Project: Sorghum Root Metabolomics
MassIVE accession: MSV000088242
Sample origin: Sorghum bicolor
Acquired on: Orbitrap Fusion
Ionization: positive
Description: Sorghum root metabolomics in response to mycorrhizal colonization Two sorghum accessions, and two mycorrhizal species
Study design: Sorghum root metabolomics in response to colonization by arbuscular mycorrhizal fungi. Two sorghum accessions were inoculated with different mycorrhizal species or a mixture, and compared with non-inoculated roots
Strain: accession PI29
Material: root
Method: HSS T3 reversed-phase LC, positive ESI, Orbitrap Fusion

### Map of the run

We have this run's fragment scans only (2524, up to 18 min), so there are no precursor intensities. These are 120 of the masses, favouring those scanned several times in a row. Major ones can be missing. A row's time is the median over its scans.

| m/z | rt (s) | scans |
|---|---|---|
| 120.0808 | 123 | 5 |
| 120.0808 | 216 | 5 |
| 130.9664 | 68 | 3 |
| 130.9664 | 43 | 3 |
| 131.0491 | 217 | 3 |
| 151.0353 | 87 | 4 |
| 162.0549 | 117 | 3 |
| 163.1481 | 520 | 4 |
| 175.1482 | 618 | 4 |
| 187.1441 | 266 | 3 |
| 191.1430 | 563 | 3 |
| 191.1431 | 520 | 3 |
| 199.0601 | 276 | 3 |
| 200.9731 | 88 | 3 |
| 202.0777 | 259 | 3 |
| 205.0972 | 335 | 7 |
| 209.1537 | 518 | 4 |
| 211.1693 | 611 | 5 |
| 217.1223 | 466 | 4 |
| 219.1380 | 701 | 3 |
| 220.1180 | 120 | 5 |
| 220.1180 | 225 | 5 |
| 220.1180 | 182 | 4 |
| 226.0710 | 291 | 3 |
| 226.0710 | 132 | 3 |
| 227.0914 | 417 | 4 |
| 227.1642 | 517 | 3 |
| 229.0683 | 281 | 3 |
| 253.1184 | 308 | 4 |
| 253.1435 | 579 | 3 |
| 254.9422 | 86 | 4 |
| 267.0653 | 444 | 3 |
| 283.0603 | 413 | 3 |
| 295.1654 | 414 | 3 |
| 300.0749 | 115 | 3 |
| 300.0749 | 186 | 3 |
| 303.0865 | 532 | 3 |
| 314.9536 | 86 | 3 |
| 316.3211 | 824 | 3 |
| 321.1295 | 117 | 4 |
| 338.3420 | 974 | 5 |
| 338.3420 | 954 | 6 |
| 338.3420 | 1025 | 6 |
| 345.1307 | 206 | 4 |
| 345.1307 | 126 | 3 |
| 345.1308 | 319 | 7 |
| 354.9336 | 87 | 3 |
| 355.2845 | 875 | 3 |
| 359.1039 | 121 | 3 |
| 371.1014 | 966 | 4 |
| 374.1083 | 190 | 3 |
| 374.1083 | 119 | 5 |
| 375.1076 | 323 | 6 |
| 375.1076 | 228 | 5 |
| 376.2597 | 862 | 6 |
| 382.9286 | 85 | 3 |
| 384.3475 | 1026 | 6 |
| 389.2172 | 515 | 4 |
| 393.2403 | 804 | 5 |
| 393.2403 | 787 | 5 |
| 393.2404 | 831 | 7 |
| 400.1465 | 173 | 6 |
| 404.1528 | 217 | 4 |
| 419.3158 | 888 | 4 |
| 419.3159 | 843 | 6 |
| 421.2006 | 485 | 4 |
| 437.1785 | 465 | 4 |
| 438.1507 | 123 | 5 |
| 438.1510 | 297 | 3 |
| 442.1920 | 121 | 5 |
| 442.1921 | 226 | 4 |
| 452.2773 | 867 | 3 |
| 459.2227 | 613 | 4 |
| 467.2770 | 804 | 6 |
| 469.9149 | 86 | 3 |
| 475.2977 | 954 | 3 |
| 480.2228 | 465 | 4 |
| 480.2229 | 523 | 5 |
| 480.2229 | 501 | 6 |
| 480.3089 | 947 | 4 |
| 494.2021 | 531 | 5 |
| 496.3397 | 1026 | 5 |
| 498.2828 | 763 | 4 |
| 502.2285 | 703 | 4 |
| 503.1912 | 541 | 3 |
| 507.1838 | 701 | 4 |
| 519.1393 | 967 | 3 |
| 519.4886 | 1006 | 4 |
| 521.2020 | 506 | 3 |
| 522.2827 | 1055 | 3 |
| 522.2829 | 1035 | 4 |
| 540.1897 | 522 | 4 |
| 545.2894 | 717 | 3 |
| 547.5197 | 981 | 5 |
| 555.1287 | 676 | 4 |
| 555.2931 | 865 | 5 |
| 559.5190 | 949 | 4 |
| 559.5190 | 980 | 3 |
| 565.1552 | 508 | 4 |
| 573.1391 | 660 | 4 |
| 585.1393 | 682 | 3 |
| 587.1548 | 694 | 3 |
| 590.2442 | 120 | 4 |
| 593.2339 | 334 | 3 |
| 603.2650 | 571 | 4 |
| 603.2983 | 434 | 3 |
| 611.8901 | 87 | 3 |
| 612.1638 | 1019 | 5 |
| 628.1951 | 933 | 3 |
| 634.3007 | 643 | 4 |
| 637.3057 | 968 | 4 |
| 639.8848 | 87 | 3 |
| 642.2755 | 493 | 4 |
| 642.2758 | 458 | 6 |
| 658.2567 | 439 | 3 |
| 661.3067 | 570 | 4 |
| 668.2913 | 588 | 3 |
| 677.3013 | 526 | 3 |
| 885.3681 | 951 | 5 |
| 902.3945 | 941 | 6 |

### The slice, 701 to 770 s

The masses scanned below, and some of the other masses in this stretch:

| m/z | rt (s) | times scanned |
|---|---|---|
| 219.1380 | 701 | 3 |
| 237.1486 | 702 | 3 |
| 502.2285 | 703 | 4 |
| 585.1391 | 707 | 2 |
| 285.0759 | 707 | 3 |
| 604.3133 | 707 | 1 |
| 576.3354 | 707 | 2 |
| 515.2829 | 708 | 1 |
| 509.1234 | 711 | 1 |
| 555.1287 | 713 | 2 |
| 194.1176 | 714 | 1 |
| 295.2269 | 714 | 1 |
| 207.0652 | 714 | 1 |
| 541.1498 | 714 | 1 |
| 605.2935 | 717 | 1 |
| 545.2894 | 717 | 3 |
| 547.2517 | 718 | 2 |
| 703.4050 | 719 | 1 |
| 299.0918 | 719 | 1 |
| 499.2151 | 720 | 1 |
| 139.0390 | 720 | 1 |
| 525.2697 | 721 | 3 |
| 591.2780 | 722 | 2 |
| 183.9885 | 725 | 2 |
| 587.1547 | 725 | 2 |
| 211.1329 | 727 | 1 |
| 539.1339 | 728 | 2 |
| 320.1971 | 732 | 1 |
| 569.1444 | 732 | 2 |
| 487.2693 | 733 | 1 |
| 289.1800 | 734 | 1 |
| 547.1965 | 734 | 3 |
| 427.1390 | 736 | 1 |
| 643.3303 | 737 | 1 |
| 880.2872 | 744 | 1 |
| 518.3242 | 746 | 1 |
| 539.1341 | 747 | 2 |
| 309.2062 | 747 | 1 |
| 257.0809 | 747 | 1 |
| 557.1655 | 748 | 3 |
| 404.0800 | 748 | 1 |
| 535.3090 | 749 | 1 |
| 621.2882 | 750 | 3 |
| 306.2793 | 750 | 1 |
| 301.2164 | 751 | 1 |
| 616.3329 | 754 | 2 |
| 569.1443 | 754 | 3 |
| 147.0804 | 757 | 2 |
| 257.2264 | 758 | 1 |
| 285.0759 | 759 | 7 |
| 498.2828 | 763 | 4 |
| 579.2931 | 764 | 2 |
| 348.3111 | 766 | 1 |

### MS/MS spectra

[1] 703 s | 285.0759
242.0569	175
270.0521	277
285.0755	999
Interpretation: The ion is C16H13O5+. May be an in-source fragment. Estimated probability 1.00.
Peak formulas, by exact mass:
- 285.0755 = C16H13O5+ precursor
- 270.0521 = C15H10O5+•
- 242.0569 = C14H10O4+•

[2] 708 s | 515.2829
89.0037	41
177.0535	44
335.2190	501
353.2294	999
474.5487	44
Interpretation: Ion formula probably C24H44NaO10+. Estimated probability 0.76.
Peak formulas, by exact mass:
- 353.2294 = C18H34NaO5+
- 335.2190 = C18H32NaO4+
- 177.0535 = C10H9O3+

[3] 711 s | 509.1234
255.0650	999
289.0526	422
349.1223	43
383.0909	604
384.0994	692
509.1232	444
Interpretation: Ion formula probably C30H21O8+. This ion alone may not settle the call. Estimated probability 0.70.
Peak formulas, by exact mass:
- 509.1232 = C30H21O8+ precursor
- 383.0909 = C24H15O5+
- 255.0650 = C15H11O4+

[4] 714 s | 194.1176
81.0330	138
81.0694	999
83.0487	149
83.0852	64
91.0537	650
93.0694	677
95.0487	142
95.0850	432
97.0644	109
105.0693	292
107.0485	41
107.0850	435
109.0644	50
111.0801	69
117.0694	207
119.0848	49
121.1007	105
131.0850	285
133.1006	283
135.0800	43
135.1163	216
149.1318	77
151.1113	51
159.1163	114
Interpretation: The ion is C11H16NO2+. Estimated probability 1.00.
Peak formulas, by exact mass:
- 151.1113 = C10H15O+
- 135.1163 = C10H15+
- 135.0800 = C9H11O+
- 133.1006 = C10H13+
- 131.0850 = C10H11+
- 121.1007 = C9H13+
- 119.0848 = C9H11+
- 117.0694 = C9H9+
- 111.0801 = C7H11O+
- 109.0644 = C7H9O+
- 107.0850 = C8H11+
- 107.0485 = C7H7O+
- 105.0693 = C8H9+
- 97.0644 = C6H9O+
- 95.0850 = C7H11+
- 95.0487 = C6H7O+
- 93.0694 = C7H9+
- 91.0537 = C7H7+
- 83.0852 = C6H11+
- 83.0487 = C5H7O+
- 81.0694 = C6H9+
- 81.0330 = C5H5O+

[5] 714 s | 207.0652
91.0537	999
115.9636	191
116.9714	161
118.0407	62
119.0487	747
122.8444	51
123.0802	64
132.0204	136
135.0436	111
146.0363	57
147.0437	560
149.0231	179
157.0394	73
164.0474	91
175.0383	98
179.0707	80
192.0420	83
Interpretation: The ion is C11H11O4+. Estimated probability 1.00.
Peak formulas, by exact mass:
- 175.0383 = C10H7O3+
- 149.0231 = C8H5O3+
- 147.0437 = C9H7O2+
- 135.0436 = C8H7O2+
- 123.0802 = C8H11O+
- 119.0487 = C8H7O+
- 91.0537 = C7H7+

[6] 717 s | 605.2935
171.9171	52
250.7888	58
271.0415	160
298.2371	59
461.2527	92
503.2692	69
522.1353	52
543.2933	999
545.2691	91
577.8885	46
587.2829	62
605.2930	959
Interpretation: Likely formula C30H46O11 ([M+Na]+, ion C30H46NaO11+).

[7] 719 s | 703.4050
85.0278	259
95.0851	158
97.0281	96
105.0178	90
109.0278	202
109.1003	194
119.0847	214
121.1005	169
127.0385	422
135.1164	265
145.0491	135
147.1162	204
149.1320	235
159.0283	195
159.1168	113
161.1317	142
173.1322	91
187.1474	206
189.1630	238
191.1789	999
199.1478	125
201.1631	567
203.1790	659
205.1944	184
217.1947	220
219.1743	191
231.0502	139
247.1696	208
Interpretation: Ion formula probably C39H59O11+. Estimated probability 0.60.
Peak formulas, by exact mass:
- 219.1743 = C15H23O+
- 217.1947 = C16H25+
- 205.1944 = C15H25+
- 203.1790 = C15H23+
- 201.1631 = C15H21+
- 199.1478 = C15H19+
- 191.1789 = C14H23+
- 189.1630 = C14H21+
- 187.1474 = C14H19+
- 173.1322 = C13H17+
- 161.1317 = C12H17+
- 159.1168 = C12H15+
- 159.0283 = C6H7O5+
- 149.1320 = C11H17+
- 147.1162 = C11H15+
- 145.0491 = C6H9O4+
- 135.1164 = C10H15+
- 127.0385 = C6H7O3+
- 121.1005 = C9H13+
- 119.0847 = C9H11+
- 109.1003 = C8H13+
- 109.0278 = C6H5O2+
- 105.0178 = C3H5O4+
- 97.0281 = C5H5O2+
- 95.0851 = C7H11+
- 85.0278 = C4H5O2+

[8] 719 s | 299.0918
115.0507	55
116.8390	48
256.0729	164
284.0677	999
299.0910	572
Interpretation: Likely formula C17H14O5 ([M+H]+, ion C17H15O5+). Estimated probability 0.91.
Peak formulas, by exact mass:
- 299.0910 = C17H15O5+ precursor
- 284.0677 = C16H12O5+•
- 256.0729 = C15H12O4+•
Candidates for C17H14O5 [M+H]+, with the chance of each:
- Apigenin dimethyl ether, COc1ccc(-c2cc(=O)c3c(O)cc(OC)cc3o2)cc1 10%
- something else 90%

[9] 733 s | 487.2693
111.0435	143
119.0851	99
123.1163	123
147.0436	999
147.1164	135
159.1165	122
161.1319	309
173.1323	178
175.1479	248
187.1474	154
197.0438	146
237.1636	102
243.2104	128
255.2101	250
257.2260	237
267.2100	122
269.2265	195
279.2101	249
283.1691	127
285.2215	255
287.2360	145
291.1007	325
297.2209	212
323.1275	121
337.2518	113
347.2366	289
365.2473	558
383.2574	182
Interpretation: Ion formula probably C28H39O7+. Estimated probability 0.76.
Peak formulas, by exact mass:
- 383.2574 = C25H35O3+
- 365.2473 = C25H33O2+
- 347.2366 = C25H31O+
- 337.2518 = C24H33O+
- 297.2209 = C21H29O+
- 287.2360 = C20H31O+
- 283.1691 = C19H23O2+
- 279.2101 = C21H27+
- 267.2100 = C20H27+
- 257.2260 = C19H29+
- 255.2101 = C19H27+
- 243.2104 = C18H27+
- 237.1636 = C18H21+
- 197.0438 = C9H9O5+
- 187.1474 = C14H19+
- 175.1479 = C13H19+
- 173.1323 = C13H17+
- 161.1319 = C12H17+
- 159.1165 = C12H15+
- 147.1164 = C11H15+
- 147.0436 = C9H7O2+
- 123.1163 = C9H15+
- 119.0851 = C9H11+
- 111.0435 = C6H7O2+

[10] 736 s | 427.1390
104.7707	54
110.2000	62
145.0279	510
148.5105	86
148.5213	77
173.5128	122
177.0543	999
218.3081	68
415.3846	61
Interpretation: Ion formula probably C23H23O8+. Estimated probability 0.88. Class: Cinnamic acids and derivatives.
Peak formulas, by exact mass:
- 177.0543 = C10H9O3+
- 145.0279 = C9H5O2+
Candidates for C23H24O9 [M+H-H2O]+, with the chance of each:
- Diferuloyl glycerol, COc1cc(C=CC(=O)OCC(O)COC(=O)C=Cc2ccc(O)c(OC)c2)ccc1O 16%
- 1,2-diferuloyl-glycerol, COc1cc(C=CC(=O)OCC(CO)OC(=O)C=Cc2ccc(O)c(OC)c2)ccc1O 3%
- something else 81%

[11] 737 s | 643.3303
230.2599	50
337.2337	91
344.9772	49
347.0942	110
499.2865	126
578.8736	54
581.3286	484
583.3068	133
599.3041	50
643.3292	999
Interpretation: Mass differences fit C2H4O2 to 583.3068. Tentative formulas, best first: C30H52NaO13+ 0.47.

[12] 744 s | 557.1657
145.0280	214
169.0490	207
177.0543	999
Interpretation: The ion is C28H29O12+. Estimated probability 0.91. Class: Cinnamic acids and derivatives.
Peak formulas, by exact mass:
- 177.0543 = C10H9O3+
- 169.0490 = C8H9O4+
- 145.0280 = C9H5O2+

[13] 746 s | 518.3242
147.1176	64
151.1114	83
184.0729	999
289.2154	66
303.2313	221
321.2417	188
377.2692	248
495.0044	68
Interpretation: A weak lead: LPC 18:3, C26H48NO7P, [M+H]+. Estimated probability 0.51.
Peak formulas, by exact mass:
- 321.2417 = C20H33O3+
- 303.2313 = C20H31O2+
- 289.2154 = C19H29O2+
- 184.0729 = C5H15NO4P+
- 151.1114 = C10H15O+

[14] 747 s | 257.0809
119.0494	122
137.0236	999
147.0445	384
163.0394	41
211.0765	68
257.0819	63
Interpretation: Ion formula probably C15H13O4+. The call may need more than this one scan. Estimated probability 0.55.
Peak formulas, by exact mass:
- 257.0819 = C15H13O4+ precursor
- 163.0394 = C9H7O3+
- 147.0445 = C9H7O2+
- 137.0236 = C7H5O3+
- 119.0494 = C8H7O+

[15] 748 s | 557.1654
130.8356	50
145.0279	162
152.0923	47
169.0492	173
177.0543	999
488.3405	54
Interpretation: The ion is C28H29O12+. Estimated probability 0.91. Class: Cinnamic acids and derivatives.
Peak formulas, by exact mass:
- 177.0543 = C10H9O3+
- 169.0492 = C8H9O4+
- 145.0279 = C9H5O2+

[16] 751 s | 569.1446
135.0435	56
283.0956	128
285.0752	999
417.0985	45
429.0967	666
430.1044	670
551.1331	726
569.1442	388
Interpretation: Ion formula probably C32H25O10+. Estimated probability 0.85.
Peak formulas, by exact mass:
- 569.1442 = C32H25O10+ precursor
- 551.1331 = C32H23O9+
- 430.1044 = C25H18O7+•
- 285.0752 = C16H13O5+
- 283.0956 = C17H15O4+
- 135.0435 = C8H7O2+

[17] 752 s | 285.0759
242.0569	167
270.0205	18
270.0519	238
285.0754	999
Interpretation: The ion is C16H13O5+. Estimated probability 1.00.
Peak formulas, by exact mass:
- 285.0754 = C16H13O5+ precursor
- 270.0519 = C15H10O5+•
- 242.0569 = C14H10O4+•

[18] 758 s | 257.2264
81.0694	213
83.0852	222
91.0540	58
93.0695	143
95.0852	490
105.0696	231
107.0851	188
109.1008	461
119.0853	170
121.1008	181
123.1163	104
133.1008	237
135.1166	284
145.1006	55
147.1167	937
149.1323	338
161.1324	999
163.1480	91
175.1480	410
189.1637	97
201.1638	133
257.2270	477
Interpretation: The ion is C19H29+. Estimated probability 1.00. Class: Steroids and steroid derivatives.
Peak formulas, by exact mass:
- 257.2270 = C19H29+ precursor
- 201.1638 = C15H21+
- 189.1637 = C14H21+
- 175.1480 = C13H19+
- 163.1480 = C12H19+
- 161.1324 = C12H17+
- 149.1323 = C11H17+
- 147.1167 = C11H15+
- 145.1006 = C11H13+
- 135.1166 = C10H15+
- 133.1008 = C10H13+
- 123.1163 = C9H15+
- 121.1008 = C9H13+
- 119.0853 = C9H11+
- 109.1008 = C8H13+
- 107.0851 = C8H11+
- 105.0696 = C8H9+
- 95.0852 = C7H11+
- 93.0695 = C7H9+
- 91.0540 = C7H7+
- 83.0852 = C6H11+
- 81.0694 = C6H9+
Candidates, with the chance of each:
- Androstane-3,17-diol, CC12CCC3C(CCC4CC(O)CCC43C)C1CCC2O as [M+H-2H2O]+ 8%
- CC12CCCC1C1CC=C3CC(O)CCC3(C)C1CC2 as [M+H-H2O]+ 8%
- CC12CCCC=C1CCC1C2CCC2(C)C(O)CCC12 as [M+H-H2O]+ 8%
- something else 76%

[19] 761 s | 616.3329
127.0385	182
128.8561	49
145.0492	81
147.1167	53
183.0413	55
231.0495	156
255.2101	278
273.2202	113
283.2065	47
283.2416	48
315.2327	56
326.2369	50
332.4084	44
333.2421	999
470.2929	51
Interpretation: Likely formula C30H46O12 ([M+NH4]+, ion C30H50NO12+). Estimated probability 0.94. Class: Prenol lipids.
Peak formulas, by exact mass:
- 333.2421 = C21H33O3+
- 283.2416 = C21H31+
- 273.2202 = C19H29O+
- 255.2101 = C19H27+
- 231.0495 = C9H11O7+
- 147.1167 = C11H15+
- 145.0492 = C6H9O4+
- 127.0385 = C6H7O3+

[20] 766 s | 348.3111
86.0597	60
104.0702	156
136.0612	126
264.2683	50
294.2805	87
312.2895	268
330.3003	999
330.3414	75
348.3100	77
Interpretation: Likely formula C19H41NO4 ([M+H]+, ion C19H42NO4+).

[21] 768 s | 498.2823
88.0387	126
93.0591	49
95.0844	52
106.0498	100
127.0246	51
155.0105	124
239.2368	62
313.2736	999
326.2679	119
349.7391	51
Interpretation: Probably LPS 16:0, C22H44NO9P, as [M+H]+. Estimated probability 0.78.
Peak formulas, by exact mass:
- 326.2679 = C19H36NO3+
- 313.2736 = C19H37O3+
- 239.2368 = C16H31O+
- 155.0105 = C3H8O5P+
- 106.0498 = C3H8NO3+
- 95.0844 = C7H11+
- 88.0387 = C3H6NO2+

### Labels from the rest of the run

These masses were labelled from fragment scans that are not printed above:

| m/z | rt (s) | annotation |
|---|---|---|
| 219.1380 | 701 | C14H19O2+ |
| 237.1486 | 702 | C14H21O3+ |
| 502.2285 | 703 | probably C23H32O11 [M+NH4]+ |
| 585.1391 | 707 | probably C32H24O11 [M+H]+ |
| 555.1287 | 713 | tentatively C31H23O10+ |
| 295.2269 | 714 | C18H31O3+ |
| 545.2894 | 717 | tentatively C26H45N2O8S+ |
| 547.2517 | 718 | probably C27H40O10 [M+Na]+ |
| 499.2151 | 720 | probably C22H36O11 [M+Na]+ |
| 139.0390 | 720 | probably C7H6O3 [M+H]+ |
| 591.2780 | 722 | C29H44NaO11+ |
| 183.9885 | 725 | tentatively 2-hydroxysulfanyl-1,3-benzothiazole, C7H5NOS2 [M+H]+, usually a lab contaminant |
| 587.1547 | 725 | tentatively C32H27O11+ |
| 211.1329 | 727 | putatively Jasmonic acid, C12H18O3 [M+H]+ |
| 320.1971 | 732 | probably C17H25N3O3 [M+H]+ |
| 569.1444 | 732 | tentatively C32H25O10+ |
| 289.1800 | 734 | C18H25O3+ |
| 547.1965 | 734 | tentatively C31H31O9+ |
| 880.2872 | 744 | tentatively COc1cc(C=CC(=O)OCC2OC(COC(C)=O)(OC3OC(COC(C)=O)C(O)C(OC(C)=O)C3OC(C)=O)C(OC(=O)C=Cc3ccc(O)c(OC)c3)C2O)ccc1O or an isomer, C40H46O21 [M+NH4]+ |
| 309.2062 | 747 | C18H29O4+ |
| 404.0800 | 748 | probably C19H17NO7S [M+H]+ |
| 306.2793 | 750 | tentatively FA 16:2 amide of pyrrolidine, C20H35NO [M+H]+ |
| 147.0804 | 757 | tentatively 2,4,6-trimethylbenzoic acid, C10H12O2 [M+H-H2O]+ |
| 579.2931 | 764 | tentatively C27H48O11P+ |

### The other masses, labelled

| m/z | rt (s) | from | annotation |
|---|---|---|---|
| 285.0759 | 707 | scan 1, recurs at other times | C16H13O5+ (perhaps background, or a peak's tail) |
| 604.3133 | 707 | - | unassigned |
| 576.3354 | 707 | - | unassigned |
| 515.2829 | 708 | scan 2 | tentatively C24H44NaO10+ |
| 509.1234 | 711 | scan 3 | tentatively C30H21O8+ |
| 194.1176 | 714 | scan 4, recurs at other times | C11H16NO2+ (perhaps background, or a peak's tail) |
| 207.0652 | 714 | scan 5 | C11H11O4+ |
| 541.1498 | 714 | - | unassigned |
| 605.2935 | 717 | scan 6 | probably C30H46O11 [M+Na]+ |
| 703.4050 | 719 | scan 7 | tentatively C39H59O11+ |
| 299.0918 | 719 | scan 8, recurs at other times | probably C17H14O5 [M+H]+ (perhaps background, or a peak's tail) |
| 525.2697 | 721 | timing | probably [M+H]+ of the molecule that gives 547.2517 (C27H40O10) |
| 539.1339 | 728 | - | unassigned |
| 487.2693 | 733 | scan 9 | tentatively C28H39O7+ |
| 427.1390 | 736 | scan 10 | tentatively C23H23O8+ |
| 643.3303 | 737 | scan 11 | unassigned |
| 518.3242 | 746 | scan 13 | tentatively LPC 18:3, C26H48NO7P [M+H]+ |
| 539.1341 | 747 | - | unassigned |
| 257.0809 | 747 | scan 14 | tentatively C15H13O4+ |
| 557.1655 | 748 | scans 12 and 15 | C28H29O12+ |
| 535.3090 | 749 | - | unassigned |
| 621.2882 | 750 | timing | probably [M+Na]+ of the molecule that gives 616.3329 (C30H46O12) |
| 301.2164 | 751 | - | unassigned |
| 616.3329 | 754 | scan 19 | probably C30H46O12 [M+NH4]+ |
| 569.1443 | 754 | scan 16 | tentatively C32H25O10+ |
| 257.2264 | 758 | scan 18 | C19H29+ |
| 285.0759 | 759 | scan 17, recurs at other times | C16H13O5+ (perhaps background, or a peak's tail) |
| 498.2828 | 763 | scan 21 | likely LPS 16:0, C22H44NO9P [M+H]+ |
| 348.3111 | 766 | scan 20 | probably C19H41NO4 [M+H]+ |

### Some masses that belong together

- At 718 s, 2 masses probably come from one molecule, C27H40O10: 547.2517 [M+Na]+ and 525.2697 [M+H]+.
- At 754 s, 2 masses probably come from one molecule, C30H46O12: 616.3329 [M+NH4]+ and 621.2882 [M+Na]+.